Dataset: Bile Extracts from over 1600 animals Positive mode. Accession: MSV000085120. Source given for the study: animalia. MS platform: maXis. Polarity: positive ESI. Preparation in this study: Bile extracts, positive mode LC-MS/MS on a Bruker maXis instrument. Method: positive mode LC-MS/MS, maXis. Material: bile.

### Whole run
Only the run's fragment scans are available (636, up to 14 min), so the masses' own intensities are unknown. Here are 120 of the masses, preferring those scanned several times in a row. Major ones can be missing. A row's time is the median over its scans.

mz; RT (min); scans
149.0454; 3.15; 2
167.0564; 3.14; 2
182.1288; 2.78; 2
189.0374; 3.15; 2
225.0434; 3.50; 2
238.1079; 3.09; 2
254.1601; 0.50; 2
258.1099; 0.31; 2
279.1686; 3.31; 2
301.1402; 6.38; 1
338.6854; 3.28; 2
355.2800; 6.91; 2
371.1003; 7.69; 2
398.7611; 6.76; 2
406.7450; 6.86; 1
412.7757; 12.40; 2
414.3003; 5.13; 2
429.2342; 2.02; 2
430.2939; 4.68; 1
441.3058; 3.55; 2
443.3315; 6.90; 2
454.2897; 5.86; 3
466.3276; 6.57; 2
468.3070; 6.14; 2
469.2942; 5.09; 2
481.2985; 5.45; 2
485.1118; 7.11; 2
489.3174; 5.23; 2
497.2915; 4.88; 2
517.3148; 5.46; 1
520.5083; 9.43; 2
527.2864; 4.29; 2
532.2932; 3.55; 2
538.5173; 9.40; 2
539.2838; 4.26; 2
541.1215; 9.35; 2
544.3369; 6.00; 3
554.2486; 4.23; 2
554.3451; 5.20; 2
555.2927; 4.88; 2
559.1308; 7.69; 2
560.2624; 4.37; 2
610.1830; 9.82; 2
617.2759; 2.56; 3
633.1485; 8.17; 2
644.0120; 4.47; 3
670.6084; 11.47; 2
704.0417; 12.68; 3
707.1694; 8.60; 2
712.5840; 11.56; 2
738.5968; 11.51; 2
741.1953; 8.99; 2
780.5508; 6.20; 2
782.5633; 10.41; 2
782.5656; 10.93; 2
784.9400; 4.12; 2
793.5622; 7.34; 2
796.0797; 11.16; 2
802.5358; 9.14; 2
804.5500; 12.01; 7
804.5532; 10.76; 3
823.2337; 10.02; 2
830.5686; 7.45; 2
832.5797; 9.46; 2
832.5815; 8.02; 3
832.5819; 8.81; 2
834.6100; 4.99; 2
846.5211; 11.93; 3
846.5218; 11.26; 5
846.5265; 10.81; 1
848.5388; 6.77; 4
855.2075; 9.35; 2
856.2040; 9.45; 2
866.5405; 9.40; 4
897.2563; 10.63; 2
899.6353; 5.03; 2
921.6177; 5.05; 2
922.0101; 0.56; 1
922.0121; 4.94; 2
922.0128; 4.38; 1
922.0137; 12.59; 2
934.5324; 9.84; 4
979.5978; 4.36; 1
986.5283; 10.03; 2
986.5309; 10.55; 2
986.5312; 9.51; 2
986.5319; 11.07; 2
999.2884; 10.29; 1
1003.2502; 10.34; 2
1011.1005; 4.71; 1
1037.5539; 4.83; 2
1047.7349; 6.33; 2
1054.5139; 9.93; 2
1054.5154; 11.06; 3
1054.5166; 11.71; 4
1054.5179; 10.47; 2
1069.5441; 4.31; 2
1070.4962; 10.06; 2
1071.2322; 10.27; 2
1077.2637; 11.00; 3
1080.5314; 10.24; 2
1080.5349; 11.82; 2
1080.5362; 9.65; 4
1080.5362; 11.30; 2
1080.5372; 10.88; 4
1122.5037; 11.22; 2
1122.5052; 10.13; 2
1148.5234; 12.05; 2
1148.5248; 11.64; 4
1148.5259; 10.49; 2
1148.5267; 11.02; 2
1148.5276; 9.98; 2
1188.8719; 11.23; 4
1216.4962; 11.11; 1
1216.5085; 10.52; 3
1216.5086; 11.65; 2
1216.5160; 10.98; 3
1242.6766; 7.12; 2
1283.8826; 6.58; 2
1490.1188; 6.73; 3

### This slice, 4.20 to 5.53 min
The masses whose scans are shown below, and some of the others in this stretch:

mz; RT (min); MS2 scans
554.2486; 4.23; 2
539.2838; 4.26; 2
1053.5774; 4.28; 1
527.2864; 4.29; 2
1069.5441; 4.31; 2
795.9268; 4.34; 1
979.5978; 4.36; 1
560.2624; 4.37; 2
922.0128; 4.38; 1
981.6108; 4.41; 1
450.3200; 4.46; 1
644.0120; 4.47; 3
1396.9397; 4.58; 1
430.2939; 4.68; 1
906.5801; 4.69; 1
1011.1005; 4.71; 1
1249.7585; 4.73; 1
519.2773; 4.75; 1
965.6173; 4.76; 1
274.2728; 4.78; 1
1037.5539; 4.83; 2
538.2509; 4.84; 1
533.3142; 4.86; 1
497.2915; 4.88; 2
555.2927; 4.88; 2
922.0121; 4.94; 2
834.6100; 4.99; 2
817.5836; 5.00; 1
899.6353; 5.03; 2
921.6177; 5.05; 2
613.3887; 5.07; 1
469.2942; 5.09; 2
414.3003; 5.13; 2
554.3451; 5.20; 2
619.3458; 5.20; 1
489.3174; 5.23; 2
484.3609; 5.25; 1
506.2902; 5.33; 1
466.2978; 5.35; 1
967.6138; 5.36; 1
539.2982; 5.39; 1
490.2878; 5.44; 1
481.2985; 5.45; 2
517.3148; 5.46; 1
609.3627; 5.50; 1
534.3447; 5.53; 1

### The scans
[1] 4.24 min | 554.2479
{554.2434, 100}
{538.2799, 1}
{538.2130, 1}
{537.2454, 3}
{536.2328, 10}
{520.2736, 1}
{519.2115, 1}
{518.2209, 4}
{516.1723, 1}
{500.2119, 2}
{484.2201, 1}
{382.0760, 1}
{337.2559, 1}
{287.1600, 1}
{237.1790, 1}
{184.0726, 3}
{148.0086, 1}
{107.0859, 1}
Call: Mass differences fit H2O + NH3 to 519.2115. By mass alone: 107.0859 C8H11+.

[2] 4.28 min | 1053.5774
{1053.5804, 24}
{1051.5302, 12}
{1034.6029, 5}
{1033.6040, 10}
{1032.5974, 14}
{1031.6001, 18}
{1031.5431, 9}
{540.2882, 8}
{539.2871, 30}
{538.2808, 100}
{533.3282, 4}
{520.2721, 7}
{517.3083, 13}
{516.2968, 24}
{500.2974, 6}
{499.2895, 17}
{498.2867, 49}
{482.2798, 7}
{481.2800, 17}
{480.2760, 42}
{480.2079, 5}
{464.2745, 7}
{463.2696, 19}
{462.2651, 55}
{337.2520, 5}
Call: The ion is C52H90N2NaO14S2+. Class: Steroids and steroid derivatives.

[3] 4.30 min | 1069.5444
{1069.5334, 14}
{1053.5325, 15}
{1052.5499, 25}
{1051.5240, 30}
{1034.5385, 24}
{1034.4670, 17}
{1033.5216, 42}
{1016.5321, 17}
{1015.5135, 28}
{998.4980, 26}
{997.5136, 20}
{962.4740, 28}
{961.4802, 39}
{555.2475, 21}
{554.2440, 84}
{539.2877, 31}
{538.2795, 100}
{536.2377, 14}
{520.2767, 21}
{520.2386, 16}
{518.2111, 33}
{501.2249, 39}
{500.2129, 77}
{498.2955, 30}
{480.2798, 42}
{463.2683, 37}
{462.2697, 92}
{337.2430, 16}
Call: Mass differences fit 2 H2O to 1033.5216, 3 H2O to 1015.5135.

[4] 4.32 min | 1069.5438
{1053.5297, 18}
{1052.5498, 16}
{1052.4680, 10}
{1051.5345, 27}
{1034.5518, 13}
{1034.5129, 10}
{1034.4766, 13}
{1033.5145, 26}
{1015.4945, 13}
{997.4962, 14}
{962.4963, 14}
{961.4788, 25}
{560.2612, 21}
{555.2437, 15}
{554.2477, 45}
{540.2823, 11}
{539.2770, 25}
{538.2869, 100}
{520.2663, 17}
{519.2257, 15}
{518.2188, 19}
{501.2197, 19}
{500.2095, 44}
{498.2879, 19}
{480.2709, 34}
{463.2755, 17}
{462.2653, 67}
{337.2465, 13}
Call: Mass differences fit H2O to 1051.5345, H2O + NH3 to 1034.5129.

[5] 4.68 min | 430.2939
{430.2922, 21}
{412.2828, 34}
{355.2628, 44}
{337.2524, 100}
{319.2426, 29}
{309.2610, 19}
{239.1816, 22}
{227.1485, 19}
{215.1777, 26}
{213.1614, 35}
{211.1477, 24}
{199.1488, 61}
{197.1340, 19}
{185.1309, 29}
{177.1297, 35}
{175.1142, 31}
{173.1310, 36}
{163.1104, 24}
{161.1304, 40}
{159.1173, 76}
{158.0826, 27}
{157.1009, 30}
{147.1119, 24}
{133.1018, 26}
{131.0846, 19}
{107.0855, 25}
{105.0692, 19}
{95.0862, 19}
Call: Neutral formula C26H43NO6 ([M+H-2H2O]+); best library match glycohyocholic acid, SMILES CC(CCC(=O)NCC(=O)O)C1CCC2C3C(O)C(O)C4CC(O)CCC4(C)C3CCC12C. Compound class: Steroids and steroid derivatives.
Peak assignments: 105.0692: C8H9+ | 131.0846: C10H11+ | 133.1018: C10H13+ | 157.1009: C12H13+ | 158.0826: C7H12NO3+ (*C(C)CCC(=O)NCC(=O)O) | 159.1173: C12H15+ | 163.1104: C11H15O+ | 173.1310: C13H17+ | 185.1309: C14H17+ | 197.1340: C15H17+ | 199.1488: C15H19+ | 211.1477: C16H19+ | 213.1614: C16H21+ | 215.1777: C16H23+ | 239.1816: C18H23+ | 319.2426: C24H31+ | 337.2524: C24H33O+ | 355.2628: C24H35O2+ | 412.2828: C26H38NO3+ | 430.2922: C26H40NO4+ (precursor)

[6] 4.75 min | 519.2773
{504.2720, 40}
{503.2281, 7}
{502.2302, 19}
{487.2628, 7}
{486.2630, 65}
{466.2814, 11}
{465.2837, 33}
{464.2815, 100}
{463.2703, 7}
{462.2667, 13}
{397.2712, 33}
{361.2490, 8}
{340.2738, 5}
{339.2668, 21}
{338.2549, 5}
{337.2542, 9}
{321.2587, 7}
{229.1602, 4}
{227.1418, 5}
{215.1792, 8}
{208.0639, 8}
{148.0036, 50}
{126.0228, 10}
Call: Ion formula probably C27H44NaO6S+. This ion alone may not settle the call. Some main peaks are unassigned, so the spectrum may be mixed.

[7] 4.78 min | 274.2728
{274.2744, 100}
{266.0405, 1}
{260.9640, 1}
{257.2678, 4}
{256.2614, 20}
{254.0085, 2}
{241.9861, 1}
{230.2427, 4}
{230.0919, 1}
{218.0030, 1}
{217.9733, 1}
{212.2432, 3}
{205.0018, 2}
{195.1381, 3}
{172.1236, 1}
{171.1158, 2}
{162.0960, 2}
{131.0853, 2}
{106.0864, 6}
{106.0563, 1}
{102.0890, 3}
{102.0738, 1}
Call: Mass differences fit H2O to 256.2614. By mass alone: 106.0864 C4H12NO2+. Tentative formulas, best first: C16H36NO2+, score 0.34.

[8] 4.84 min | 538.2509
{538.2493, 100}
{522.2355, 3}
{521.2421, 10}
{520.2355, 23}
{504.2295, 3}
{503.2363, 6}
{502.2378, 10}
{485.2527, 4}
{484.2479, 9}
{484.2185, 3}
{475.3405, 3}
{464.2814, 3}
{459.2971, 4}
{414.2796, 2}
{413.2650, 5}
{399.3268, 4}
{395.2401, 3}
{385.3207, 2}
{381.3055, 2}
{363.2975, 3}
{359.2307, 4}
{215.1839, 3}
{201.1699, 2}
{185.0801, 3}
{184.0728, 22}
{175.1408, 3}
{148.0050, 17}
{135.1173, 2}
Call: Mass differences fit 3 H2O to 484.2185. By mass alone: 135.1173 C10H15+.

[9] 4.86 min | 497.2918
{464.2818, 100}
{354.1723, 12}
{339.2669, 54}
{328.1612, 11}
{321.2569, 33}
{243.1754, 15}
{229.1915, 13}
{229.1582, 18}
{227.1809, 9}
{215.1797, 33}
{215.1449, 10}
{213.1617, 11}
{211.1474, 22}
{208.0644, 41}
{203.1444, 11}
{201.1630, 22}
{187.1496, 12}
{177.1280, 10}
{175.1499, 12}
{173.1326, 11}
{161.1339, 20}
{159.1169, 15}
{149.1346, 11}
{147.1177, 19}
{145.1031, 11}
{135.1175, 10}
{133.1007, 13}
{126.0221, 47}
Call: The ion is C27H45O6S+. Class: Steroids and steroid derivatives. This scan alone may not settle the call.
Peak assignments: 133.1007: C10H13+ | 135.1175: C10H15+ | 145.1031: C8H17S+ | 147.1177: C11H15+ | 159.1169: C12H15+ | 173.1326: C13H17+ | 175.1499: C10H23S+ | 177.1280: C12H17O+ | 201.1630: C15H21+ | 211.1474: C16H19+ | 213.1617: C16H21+ | 215.1797: C16H23+ | 229.1582: C16H21O+ | 321.2569: C24H33+ | 339.2669: C24H35O+

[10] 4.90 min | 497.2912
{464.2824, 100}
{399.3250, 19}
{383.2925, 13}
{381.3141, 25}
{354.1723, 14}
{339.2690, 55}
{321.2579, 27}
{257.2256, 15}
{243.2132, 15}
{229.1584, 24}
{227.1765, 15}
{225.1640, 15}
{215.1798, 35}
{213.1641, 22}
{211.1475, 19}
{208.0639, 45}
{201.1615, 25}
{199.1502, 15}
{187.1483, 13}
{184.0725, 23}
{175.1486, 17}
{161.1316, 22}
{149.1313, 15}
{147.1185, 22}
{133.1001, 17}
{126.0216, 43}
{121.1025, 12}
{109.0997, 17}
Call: Ion formula probably C27H45O6S+. This scan alone may not settle the call.
Peak assignments: 109.0997: C8H13+ | 121.1025: C9H13+ | 133.1001: C10H13+ | 147.1185: C8H19S+ | 149.1313: C11H17+ | 161.1316: C12H17+ | 175.1486: C13H19+ | 187.1483: C14H19+ | 199.1502: C12H23S+ | 201.1615: C15H21+ | 211.1475: C16H19+ | 213.1641: C16H21+ | 215.1798: C16H23+ | 225.1640: C17H21+ | 229.1584: C16H21O+ | 243.2132: C15H31S+ | 257.2256: C19H29+ | 381.3141: C24H45OS+ | 383.2925: C26H39O2+ | 399.3250: C27H43O2+

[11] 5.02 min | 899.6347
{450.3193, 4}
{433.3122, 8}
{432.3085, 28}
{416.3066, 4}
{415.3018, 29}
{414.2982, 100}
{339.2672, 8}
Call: The ion is C52H87N2O10+. This scan alone may not settle the call.
Peak assignments: 414.2982: C26H40NO3+ | 432.3085: C26H42NO4+

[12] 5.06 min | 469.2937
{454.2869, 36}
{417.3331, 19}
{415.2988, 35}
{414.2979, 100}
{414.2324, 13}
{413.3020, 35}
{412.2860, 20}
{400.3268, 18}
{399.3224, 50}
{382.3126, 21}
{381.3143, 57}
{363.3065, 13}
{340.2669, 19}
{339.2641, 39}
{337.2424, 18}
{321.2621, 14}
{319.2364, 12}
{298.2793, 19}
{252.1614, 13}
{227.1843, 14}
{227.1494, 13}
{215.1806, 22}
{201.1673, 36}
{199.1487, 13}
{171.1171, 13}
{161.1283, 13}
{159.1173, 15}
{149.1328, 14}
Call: By mass alone: 159.1173 C12H15+, 149.1328 C11H17+.

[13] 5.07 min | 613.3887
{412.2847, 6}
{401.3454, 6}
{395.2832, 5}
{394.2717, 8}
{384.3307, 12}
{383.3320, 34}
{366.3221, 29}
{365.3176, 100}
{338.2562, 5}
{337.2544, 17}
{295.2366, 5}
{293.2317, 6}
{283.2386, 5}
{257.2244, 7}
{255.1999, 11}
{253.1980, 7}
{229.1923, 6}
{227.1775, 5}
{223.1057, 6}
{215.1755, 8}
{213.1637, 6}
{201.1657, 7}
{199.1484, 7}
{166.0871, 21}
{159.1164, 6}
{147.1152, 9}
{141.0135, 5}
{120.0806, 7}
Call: C33H57O10+; most likely C33H56O10 as [M+H]+. No structure assigned. Some main peaks are unassigned, so the spectrum may be mixed.

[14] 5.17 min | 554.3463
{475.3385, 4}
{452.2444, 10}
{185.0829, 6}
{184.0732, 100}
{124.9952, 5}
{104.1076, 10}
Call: C26H53NO9P+; most likely C26H52NO9P as [M+H]+. No structure assigned. This scan alone may not settle the call.
Peak assignments: 104.1076: C5H14NO+ | 184.0732: C5H15NO4P+ | 452.2444: C20H39NO8P+
Chance of each structure for C26H52NO9P [M+H]+: 21% CC(=O)OC(COCCCCCCCCCCCCCCCC(=O)O)COP(=O)([O-])OCC[N+](C)(C)C | 5% CCCCCCCCC1OC1CCCCCCCC(=O)OCC(COP(=O)([O-])OCC[N+](C)(C)C)OO (in silico) | 74% not listed

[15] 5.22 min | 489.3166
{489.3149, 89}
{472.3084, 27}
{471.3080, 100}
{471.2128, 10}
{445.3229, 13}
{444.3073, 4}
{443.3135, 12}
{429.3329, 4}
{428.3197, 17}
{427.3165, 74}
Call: C27H46NaO6+; most likely C27H46O6 as [M+Na]+. No structure assigned. This ion alone may not settle the call.
Peak assignments: 427.3165: C26H44NaO3+ | 443.3135: C26H44NaO4+ | 471.3080: C27H44NaO5+ | 489.3149: C27H46NaO6+ (precursor)

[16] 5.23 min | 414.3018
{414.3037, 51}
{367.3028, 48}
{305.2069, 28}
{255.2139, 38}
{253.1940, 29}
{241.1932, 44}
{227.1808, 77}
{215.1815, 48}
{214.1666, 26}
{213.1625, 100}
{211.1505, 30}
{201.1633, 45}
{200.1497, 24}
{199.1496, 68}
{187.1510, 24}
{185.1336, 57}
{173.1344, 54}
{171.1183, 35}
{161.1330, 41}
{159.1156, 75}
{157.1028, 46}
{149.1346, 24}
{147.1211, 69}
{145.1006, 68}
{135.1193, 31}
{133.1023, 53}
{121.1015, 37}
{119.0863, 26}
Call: Ion formula probably C26H40NO3+. This spectrum alone may not be enough to confirm it.
Peak assignments: 119.0863: C9H11+ | 121.1015: C9H13+ | 133.1023: C10H13+ | 145.1006: C11H13+ | 159.1156: C12H15+ | 161.1330: C12H17+ | 171.1183: C13H15+ | 185.1336: C14H17+ | 199.1496: C15H19+ | 201.1633: C15H21+ | 213.1625: C16H21+ | 215.1815: C16H23+ | 227.1808: C17H23+ | 241.1932: C18H25+ | 253.1940: C19H25+ | 414.3037: C26H40NO3+ (precursor)
Chance of each structure for C26H43NO5 [M+H-2H2O]+: 10% glycodeoxycholic acid, CC(CCC(=O)NCC(=O)O)C1CCC2C3CCC4CC(O)CCC4(C)C3CC(O)C12C | 4% Glycoursodeoxycholic acid, CC(CCC(=O)NCC(=O)O)C1CCC2C3C(O)CC4CC(O)CCC4(C)C3CCC12C | 86% not listed

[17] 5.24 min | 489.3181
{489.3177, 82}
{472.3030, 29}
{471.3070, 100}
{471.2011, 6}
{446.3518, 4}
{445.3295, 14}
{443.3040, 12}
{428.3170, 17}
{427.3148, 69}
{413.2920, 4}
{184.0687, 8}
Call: C27H46NaO6+; most likely C27H46O6 as [M+Na]+. No structure assigned.
Peak assignments: 413.2920: C23H41O6+ | 427.3148: C26H44NaO3+ | 445.3295: C26H46NaO4+ | 471.3070: C27H44NaO5+ | 489.3177: C27H46NaO6+ (precursor)
Chance of each structure for C27H46O6 [M+Na]+: 7% CC(CCC(O)C(C)C(=O)O)C1CCC2C3C(O)CC4CC(O)CCC4(C)C3CC(O)C12C | 5% CC(CCCC(C)(O)C(=O)O)C1CCC2C3C(O)CC4CC(O)CCC4(C)C3CC(O)C12C | 88% not listed

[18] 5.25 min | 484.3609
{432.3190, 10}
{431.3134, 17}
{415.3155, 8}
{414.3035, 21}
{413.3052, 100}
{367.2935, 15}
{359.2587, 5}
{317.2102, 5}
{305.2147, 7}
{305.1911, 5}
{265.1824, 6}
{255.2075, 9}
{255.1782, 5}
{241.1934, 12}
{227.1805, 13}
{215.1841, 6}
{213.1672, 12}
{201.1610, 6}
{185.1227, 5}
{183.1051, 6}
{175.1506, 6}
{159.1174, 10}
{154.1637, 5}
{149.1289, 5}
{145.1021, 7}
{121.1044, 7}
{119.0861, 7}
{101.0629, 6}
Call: Appears at about the same time as scan 15, and together they fit one molecule, C27H46O6, as [M+Na]+ there and [M+NH4]+ here. That would make the ion C27H50NO6+.
Peak assignments: 119.0861: C9H11+ | 145.1021: C11H13+ | 159.1174: C12H15+ | 227.1805: C17H23+ | 241.1934: C18H25+ | 413.3052: C27H41O3+ | 414.3035: C26H40NO3+ | 431.3134: C27H43O4+

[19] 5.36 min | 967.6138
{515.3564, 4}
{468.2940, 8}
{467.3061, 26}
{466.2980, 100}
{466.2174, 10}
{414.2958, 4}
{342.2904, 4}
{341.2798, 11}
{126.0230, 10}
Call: The ion is C52H91N2O10S2+. Class: Steroids and steroid derivatives.
Peak assignments: 126.0230: C2H8NO3S+

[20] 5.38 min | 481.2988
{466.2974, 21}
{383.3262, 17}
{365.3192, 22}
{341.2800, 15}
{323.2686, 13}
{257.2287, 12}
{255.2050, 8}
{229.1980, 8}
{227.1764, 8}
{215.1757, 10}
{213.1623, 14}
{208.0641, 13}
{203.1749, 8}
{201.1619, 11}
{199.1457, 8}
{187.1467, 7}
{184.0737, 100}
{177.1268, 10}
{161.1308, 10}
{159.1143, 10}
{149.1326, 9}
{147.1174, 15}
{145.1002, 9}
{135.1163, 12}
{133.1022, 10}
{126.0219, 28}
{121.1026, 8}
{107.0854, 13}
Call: Mass differences fit H3PO4 to 383.3262. By mass alone: 149.1326 C11H17+, 121.1026 C9H13+. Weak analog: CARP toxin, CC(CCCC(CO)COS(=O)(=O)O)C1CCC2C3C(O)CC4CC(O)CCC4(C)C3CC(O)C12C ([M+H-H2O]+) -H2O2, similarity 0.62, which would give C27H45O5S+.

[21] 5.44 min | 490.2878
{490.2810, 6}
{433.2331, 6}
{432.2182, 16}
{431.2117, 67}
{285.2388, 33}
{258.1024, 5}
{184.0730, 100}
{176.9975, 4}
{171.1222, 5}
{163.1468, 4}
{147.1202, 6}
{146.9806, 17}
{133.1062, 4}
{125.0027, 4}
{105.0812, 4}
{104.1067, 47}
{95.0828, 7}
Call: The ion is C22H46NNaO7P+. Class: Glycerophospholipids.
Peak assignments: 104.1067: C5H14NO+ | 431.2117: C19H37NaO7P+ | 433.2331: C19H39NaO7P+

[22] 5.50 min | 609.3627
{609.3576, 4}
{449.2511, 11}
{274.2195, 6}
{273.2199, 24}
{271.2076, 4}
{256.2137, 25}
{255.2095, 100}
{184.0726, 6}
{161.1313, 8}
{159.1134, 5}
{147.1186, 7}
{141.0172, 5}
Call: C33H53O10+; most likely C33H52O10 as [M+H]+. No structure assigned. Class: Steroids and steroid derivatives.
Peak assignments: 141.0172: C6H5O4+ | 161.1313: C12H17+ | 255.2095: C19H27+ | 271.2076: C19H27O+ | 273.2199: C19H29O+ | 449.2511: C25H37O7+ | 609.3576: C33H53O10+ (precursor)

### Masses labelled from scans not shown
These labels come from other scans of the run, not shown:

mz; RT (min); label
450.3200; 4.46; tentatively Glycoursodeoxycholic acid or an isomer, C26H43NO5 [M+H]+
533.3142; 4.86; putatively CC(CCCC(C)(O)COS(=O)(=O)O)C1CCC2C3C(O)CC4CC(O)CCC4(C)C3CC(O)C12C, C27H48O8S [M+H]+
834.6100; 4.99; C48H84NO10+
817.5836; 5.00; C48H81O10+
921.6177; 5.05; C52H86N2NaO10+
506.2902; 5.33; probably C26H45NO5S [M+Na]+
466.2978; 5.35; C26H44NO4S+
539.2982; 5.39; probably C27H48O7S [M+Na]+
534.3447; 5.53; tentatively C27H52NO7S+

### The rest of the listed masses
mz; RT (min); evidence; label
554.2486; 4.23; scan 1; unassigned
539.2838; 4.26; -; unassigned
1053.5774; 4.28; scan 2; C52H90N2NaO14S2+
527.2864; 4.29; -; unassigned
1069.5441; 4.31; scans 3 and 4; unassigned
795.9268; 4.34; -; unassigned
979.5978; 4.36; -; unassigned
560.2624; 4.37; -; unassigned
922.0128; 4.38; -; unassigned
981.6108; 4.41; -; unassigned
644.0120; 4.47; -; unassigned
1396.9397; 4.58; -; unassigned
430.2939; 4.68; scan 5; putatively glycohyocholic acid, C26H43NO6 [M+H-2H2O]+
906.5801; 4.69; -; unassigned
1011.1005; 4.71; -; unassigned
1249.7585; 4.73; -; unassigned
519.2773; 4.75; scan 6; tentatively C27H44NaO6S+ (the spectrum may be mixed)
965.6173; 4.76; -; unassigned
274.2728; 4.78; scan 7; unassigned
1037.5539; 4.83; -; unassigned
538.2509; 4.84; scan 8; unassigned
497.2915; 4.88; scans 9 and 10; probably C27H45O6S+
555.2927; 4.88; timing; probably [M+Na]+ of the molecule that gives 533.3142 (C27H48O8S)
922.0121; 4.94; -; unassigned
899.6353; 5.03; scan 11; probably C52H87N2O10+
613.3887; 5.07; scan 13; probably C33H56O10 [M+H]+ (the spectrum may be mixed)
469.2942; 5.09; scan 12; unassigned
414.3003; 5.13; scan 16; tentatively C26H40NO3+
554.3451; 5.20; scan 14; probably C26H52NO9P [M+H]+
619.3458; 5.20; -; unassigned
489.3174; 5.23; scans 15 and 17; probably C27H46O6 [M+Na]+
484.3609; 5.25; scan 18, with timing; probably [M+NH4]+ of the molecule that gives 489.3174 (C27H46O6)
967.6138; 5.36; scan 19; C52H91N2O10S2+
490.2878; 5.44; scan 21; C22H46NNaO7P+
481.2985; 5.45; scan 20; unassigned
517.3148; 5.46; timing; probably [M+H]+ of the molecule that gives 539.2982 (C27H48O7S)
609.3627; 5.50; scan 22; probably C33H52O10 [M+H]+

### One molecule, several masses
- At 4.86 min, 2 masses probably come from one molecule, putatively CC(CCCC(C)(O)COS(=O)(=O)O)C1CCC2C3C(O)CC4CC(O)CCC4(C)C3CC(O)C12C (C27H48O8S): 533.3142 [M+H]+ and 555.2927 [M+Na]+.
- At 5.23 min, 2 masses probably come from one molecule, C27H46O6: 489.3174 [M+Na]+ and 484.3609 [M+NH4]+.
- At 5.39 min, 2 masses probably come from one molecule, C27H48O7S: 539.2982 [M+Na]+ and 517.3148 [M+H]+.